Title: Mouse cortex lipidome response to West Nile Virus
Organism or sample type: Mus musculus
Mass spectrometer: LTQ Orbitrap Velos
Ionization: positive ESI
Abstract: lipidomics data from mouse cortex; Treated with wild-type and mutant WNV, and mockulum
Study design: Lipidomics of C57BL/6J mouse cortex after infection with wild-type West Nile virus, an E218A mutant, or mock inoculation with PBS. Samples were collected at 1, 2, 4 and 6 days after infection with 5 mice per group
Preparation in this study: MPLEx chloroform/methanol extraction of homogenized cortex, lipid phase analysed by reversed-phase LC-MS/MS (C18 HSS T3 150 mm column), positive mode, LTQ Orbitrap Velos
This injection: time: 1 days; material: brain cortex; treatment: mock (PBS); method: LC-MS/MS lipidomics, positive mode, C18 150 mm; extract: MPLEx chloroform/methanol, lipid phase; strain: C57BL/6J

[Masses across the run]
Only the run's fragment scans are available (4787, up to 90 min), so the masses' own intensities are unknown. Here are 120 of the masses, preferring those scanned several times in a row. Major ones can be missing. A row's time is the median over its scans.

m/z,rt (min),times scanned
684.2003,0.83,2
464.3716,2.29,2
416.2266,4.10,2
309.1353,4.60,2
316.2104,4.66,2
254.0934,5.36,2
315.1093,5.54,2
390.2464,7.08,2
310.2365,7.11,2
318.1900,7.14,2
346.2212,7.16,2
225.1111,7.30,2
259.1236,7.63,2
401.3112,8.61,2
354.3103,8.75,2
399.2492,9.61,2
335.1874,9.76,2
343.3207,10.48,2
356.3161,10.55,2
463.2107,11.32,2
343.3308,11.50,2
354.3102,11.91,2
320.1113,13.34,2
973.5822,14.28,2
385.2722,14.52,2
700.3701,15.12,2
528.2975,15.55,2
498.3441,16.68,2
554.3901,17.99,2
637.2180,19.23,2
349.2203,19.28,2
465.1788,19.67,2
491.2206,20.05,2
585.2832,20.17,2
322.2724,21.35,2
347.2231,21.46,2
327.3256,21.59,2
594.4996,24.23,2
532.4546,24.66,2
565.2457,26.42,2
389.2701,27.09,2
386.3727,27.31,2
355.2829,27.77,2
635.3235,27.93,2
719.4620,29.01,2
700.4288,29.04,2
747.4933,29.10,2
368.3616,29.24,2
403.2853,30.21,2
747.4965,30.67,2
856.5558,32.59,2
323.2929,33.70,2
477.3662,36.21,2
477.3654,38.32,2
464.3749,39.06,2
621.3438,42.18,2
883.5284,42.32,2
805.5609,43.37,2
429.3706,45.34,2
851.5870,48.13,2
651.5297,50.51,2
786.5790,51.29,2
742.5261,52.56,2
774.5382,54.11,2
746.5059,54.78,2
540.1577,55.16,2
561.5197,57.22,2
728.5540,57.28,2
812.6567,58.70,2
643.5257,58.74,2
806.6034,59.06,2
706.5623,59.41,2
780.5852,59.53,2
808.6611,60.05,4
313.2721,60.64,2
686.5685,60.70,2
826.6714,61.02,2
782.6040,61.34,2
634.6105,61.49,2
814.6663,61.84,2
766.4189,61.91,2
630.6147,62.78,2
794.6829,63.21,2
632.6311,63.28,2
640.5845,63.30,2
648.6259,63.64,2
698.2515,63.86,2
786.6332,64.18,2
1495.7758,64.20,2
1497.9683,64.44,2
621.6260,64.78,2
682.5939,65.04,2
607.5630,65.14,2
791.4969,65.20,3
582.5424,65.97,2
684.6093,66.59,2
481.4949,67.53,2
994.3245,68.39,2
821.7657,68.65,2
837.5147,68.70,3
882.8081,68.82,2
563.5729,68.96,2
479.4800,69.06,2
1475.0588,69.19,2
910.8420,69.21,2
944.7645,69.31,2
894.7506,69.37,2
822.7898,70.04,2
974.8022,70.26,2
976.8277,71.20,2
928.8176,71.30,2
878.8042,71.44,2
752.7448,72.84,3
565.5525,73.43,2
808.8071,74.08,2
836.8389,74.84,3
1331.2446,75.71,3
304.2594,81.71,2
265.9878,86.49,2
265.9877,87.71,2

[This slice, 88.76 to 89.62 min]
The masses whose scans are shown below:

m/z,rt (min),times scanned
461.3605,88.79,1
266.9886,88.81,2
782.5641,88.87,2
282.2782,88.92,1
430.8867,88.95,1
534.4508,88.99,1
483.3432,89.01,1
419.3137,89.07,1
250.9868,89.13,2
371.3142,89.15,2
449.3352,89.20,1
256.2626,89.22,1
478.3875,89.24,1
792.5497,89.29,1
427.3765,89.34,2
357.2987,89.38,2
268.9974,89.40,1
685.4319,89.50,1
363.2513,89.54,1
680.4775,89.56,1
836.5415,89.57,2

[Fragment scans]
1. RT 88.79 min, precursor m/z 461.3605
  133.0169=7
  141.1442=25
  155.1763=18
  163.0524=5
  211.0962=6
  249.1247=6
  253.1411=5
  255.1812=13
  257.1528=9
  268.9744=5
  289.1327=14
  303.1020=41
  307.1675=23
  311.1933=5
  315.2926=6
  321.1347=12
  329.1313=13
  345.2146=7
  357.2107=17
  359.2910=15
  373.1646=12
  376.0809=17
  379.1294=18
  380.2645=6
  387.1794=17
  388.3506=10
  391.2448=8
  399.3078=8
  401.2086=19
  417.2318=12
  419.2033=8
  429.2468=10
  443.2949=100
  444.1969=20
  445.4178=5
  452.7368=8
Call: Ion formula probably C29H49O4+. This scan alone may not settle the call. Much of the strong signal is not assigned to this ion.

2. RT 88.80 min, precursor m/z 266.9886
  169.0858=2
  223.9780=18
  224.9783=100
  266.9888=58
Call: Likely inorganic or metal-containing ion. (p = 0.80)

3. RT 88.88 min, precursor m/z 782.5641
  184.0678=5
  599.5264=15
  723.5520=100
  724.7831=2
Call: Probably PC 36:4, C44H80NO8P, as [M+H]+. (p = 0.71).
Peak formulas, by exact mass: 723.5520 C42H78NO6P+•

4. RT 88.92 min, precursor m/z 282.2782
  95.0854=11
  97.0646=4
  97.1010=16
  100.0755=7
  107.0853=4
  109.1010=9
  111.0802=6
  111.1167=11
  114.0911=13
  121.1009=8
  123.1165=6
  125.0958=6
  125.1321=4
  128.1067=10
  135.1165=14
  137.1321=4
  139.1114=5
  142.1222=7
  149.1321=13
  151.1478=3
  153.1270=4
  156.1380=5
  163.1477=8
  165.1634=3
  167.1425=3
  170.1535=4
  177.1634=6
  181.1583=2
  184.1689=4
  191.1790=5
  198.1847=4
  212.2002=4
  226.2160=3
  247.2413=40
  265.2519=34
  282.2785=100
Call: Tentatively the lipid FA 18:1 amide (C18H35NO, [M+H]+). (p = 0.53).
Peak formulas, by exact mass: 282.2785 precursor; 265.2519 C18H33O+ loss of NH3; 247.2413 C18H31+ loss of H2O + NH3; 226.2160 C14H28NO+ loss of C4H8; 212.2002 C13H26NO+ loss of C5H10; 198.1847 C12H24NO+ loss of C6H12; 184.1689 C11H22NO+ loss of C7H14; 181.1583 C12H21O+ loss of C6H15N; 170.1535 C10H20NO+ loss of C8H16; 167.1425 C11H19O+ loss of C7H17N; 165.1634 C12H21+ loss of C6H15NO; 156.1380 C9H18NO+ loss of C9H18; 153.1270 C10H17O+ loss of C8H19N; 151.1478 C11H19+ loss of C7H17NO; 149.1321 C11H17+; 142.1222 C8H16NO+ loss of C10H20; 139.1114 C9H15O+ loss of C9H21N; 137.1321 C10H17+ loss of C8H19NO; 135.1165 C10H15+; 128.1067 C7H14NO+ loss of C11H22; 125.1321 C9H17+ loss of C9H19NO; 125.0958 C8H13O+ loss of C10H23N; 123.1165 C9H15+ loss of C9H21NO; 121.1009 C9H13+; 114.0911 C6H12NO+ loss of C12H24; 111.1167 C8H15+ loss of C10H21NO; 111.0802 C7H11O+ loss of C11H25N; 109.1010 C8H13+ loss of C10H23NO; 107.0853 C8H11+; 100.0755 C5H10NO+ loss of C13H26; 97.1010 C7H13+ loss of C11H23NO; 97.0646 C6H9O+ loss of C12H27N; 95.0854 C7H11+ loss of C11H25NO

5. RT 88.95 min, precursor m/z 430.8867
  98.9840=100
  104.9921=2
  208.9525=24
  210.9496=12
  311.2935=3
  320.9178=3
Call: Likely inorganic or metal-containing ion. (p = 0.80)

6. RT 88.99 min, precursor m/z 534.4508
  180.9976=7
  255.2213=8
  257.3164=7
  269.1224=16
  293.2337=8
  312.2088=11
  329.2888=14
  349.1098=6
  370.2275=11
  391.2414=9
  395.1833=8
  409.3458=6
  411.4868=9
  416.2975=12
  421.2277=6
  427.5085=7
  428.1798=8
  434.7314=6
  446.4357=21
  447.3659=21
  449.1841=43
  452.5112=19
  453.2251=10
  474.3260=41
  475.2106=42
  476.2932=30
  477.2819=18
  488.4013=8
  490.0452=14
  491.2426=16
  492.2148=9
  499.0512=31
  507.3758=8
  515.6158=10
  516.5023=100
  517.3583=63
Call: Ion formula probably C33H60NO4+. This scan alone may not settle the call. Much of the strong signal is not assigned to this ion.

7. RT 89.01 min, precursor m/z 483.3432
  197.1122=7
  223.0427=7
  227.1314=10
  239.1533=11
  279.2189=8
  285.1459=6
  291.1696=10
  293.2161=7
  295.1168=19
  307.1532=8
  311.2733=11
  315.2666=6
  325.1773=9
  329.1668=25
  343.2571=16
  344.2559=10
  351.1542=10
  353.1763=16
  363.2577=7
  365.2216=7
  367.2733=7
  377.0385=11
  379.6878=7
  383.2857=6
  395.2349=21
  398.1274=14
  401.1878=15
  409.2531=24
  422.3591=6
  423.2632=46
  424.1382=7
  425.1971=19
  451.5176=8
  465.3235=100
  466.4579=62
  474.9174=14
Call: Ion formula probably C29H48NaO4+. This ion alone may not settle the call.

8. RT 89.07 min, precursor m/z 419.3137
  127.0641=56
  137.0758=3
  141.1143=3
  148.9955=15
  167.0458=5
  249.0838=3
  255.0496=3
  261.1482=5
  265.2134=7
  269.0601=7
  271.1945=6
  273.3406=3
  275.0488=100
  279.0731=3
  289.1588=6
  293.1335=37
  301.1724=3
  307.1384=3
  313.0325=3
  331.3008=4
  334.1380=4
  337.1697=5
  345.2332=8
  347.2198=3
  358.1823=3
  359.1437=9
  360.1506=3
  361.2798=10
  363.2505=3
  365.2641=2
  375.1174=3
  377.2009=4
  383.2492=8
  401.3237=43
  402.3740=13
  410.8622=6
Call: Ion formula probably C26H43O4+. This scan alone may not settle the call. Much of the strong signal is not assigned to this ion.

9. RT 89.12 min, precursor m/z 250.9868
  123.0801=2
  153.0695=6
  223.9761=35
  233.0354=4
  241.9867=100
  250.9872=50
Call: Likely inorganic or metal-containing ion. (p = 0.80)

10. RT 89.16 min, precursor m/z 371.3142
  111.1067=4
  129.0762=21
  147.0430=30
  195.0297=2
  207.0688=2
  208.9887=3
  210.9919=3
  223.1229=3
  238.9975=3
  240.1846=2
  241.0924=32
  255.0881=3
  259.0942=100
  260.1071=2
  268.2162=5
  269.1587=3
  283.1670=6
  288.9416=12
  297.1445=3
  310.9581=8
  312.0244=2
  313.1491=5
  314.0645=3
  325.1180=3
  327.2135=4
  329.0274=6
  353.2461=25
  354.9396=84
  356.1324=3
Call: Ion formula C22H43O4+; adduct and structure open. This scan alone may not settle the call. Much of the strong signal is not assigned to this ion.

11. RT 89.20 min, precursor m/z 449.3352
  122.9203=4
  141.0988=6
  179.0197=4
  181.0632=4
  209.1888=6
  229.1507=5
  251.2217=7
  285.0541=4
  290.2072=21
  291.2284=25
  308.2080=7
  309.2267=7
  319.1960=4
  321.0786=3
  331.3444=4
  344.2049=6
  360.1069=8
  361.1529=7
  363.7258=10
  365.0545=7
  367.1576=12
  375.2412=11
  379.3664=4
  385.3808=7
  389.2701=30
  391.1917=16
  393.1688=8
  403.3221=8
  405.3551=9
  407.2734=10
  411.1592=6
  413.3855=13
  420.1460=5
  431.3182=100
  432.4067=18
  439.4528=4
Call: Ion formula probably C26H45N2O4+.

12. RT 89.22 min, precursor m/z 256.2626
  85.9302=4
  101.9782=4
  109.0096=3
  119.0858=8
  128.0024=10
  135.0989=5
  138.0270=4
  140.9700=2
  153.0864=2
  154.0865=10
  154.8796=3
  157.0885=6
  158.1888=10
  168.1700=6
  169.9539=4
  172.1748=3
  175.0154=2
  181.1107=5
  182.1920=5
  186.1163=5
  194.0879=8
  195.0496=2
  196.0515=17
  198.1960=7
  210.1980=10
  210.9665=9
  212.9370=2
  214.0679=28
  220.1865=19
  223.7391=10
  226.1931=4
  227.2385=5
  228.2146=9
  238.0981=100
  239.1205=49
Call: Unassigned.

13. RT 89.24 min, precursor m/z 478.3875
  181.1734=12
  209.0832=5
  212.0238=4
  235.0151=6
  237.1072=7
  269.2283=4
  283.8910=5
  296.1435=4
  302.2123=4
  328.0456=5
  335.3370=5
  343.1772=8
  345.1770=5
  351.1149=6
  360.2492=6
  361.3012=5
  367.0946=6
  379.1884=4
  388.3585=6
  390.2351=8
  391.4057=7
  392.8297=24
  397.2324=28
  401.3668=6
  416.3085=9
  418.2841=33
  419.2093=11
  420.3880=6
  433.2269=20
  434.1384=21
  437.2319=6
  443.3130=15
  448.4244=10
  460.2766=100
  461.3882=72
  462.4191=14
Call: Ion formula probably C29H52NO4+. This scan alone may not settle the call.

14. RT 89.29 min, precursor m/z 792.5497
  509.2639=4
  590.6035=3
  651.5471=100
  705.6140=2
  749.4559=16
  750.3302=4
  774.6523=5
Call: Ion formula probably C45H79NO8P+. (p = 0.73).
Peak formulas, by exact mass: 651.5471 C40H76O4P+ loss of C5H3NO4

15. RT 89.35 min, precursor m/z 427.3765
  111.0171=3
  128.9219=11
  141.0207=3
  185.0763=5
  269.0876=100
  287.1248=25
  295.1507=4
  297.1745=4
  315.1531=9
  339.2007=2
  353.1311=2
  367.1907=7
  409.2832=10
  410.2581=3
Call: Ion formula C26H51O4+; adduct and structure open. This scan alone may not settle the call. Much of the strong signal is not assigned to this ion.

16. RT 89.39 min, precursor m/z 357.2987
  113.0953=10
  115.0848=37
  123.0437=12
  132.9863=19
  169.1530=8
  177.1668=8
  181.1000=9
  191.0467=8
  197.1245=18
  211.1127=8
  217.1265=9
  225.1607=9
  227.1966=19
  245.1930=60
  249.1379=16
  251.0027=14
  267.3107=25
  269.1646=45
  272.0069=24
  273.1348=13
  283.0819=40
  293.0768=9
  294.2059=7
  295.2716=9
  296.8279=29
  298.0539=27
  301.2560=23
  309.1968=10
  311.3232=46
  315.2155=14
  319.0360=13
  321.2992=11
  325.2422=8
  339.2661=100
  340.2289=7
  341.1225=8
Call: Ion formula probably C21H41O4+. This scan alone may not settle the call. Much of the strong signal is not assigned to this ion.

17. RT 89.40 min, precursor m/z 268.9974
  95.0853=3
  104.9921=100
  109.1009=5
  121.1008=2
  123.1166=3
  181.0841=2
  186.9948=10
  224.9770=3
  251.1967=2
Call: Probably not a sample metabolite as such: salt cluster ion, C6H9O6Na4+. (p = 0.97)

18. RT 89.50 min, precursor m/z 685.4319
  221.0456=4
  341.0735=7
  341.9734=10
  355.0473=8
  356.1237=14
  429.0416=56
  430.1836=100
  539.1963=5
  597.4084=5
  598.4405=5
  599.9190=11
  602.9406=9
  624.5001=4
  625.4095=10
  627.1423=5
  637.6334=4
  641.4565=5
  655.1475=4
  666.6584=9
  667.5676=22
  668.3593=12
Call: Ion formula C42H63NaO4P+; adduct and structure open. This ion alone may not settle the call.

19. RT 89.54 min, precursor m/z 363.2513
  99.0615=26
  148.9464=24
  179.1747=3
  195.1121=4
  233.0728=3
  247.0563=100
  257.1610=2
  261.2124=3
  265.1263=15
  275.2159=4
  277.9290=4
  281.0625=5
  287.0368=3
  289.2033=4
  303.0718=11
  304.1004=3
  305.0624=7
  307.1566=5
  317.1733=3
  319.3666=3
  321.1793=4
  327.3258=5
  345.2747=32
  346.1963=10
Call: Ion formula probably C22H35O4+. This scan alone may not settle the call. Much of the strong signal is not assigned to this ion.

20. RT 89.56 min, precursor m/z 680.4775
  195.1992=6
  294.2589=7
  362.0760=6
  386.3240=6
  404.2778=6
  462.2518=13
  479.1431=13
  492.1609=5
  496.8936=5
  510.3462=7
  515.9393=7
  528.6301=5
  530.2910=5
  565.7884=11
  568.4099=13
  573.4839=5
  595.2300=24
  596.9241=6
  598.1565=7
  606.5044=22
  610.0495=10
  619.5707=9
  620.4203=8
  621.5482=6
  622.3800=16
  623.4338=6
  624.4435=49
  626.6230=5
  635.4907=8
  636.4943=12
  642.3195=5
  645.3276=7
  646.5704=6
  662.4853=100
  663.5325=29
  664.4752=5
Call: Ion formula probably C42H67NO4P+. This ion alone may not settle the call. Much of the strong signal is not assigned to this ion.

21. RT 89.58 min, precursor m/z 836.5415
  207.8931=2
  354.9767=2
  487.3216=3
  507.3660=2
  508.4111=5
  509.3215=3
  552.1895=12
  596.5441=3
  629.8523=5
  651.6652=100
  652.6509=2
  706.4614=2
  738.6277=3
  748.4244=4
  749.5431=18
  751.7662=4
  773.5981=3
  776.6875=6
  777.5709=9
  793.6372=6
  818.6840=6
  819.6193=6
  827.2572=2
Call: Ion formula probably C46H79NO10P+. This scan alone may not settle the call.

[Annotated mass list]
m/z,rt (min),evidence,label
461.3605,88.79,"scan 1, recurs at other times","tentatively C29H49O4+ (the spectrum may be mixed) (perhaps background, or a peak's tail)"
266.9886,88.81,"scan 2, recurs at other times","probably an inorganic or metal-containing ion (perhaps background, or a peak's tail)"
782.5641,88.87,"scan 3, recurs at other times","likely PC 36:4, C44H80NO8P [M+H]+ (perhaps background, or a peak's tail)"
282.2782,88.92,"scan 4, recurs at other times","tentatively FA 18:1 amide, C18H35NO [M+H]+, usually a lab contaminant (perhaps background, or a peak's tail)"
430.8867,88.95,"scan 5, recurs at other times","probably an inorganic or metal-containing ion (perhaps background, or a peak's tail)"
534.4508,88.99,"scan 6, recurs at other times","tentatively C33H60NO4+ (the spectrum may be mixed) (perhaps background, or a peak's tail)"
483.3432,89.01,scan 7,tentatively C29H48NaO4+
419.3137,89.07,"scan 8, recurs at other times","tentatively C26H43O4+ (the spectrum may be mixed) (perhaps background, or a peak's tail)"
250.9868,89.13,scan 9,probably an inorganic or metal-containing ion
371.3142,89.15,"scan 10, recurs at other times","probably C22H43O4+ (the spectrum may be mixed) (perhaps background, or a peak's tail)"
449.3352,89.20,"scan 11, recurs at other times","tentatively C26H45N2O4+ (perhaps background, or a peak's tail)"
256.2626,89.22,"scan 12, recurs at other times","unlabelled (perhaps background, or a peak's tail)"
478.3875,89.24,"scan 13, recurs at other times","tentatively C29H52NO4+ (perhaps background, or a peak's tail)"
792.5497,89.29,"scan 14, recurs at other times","tentatively C45H79NO8P+ (perhaps background, or a peak's tail)"
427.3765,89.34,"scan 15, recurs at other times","probably C26H51O4+ (the spectrum may be mixed) (perhaps background, or a peak's tail)"
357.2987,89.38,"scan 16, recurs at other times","tentatively C21H41O4+ (the spectrum may be mixed) (perhaps background, or a peak's tail)"
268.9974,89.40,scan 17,probably a salt cluster ion
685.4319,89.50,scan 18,probably C42H63NaO4P+
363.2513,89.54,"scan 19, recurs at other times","tentatively C22H35O4+ (the spectrum may be mixed) (perhaps background, or a peak's tail)"
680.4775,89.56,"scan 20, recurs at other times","tentatively C42H67NO4P+ (the spectrum may be mixed) (perhaps background, or a peak's tail)"
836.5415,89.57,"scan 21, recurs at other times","tentatively C46H79NO10P+ (perhaps background, or a peak's tail)"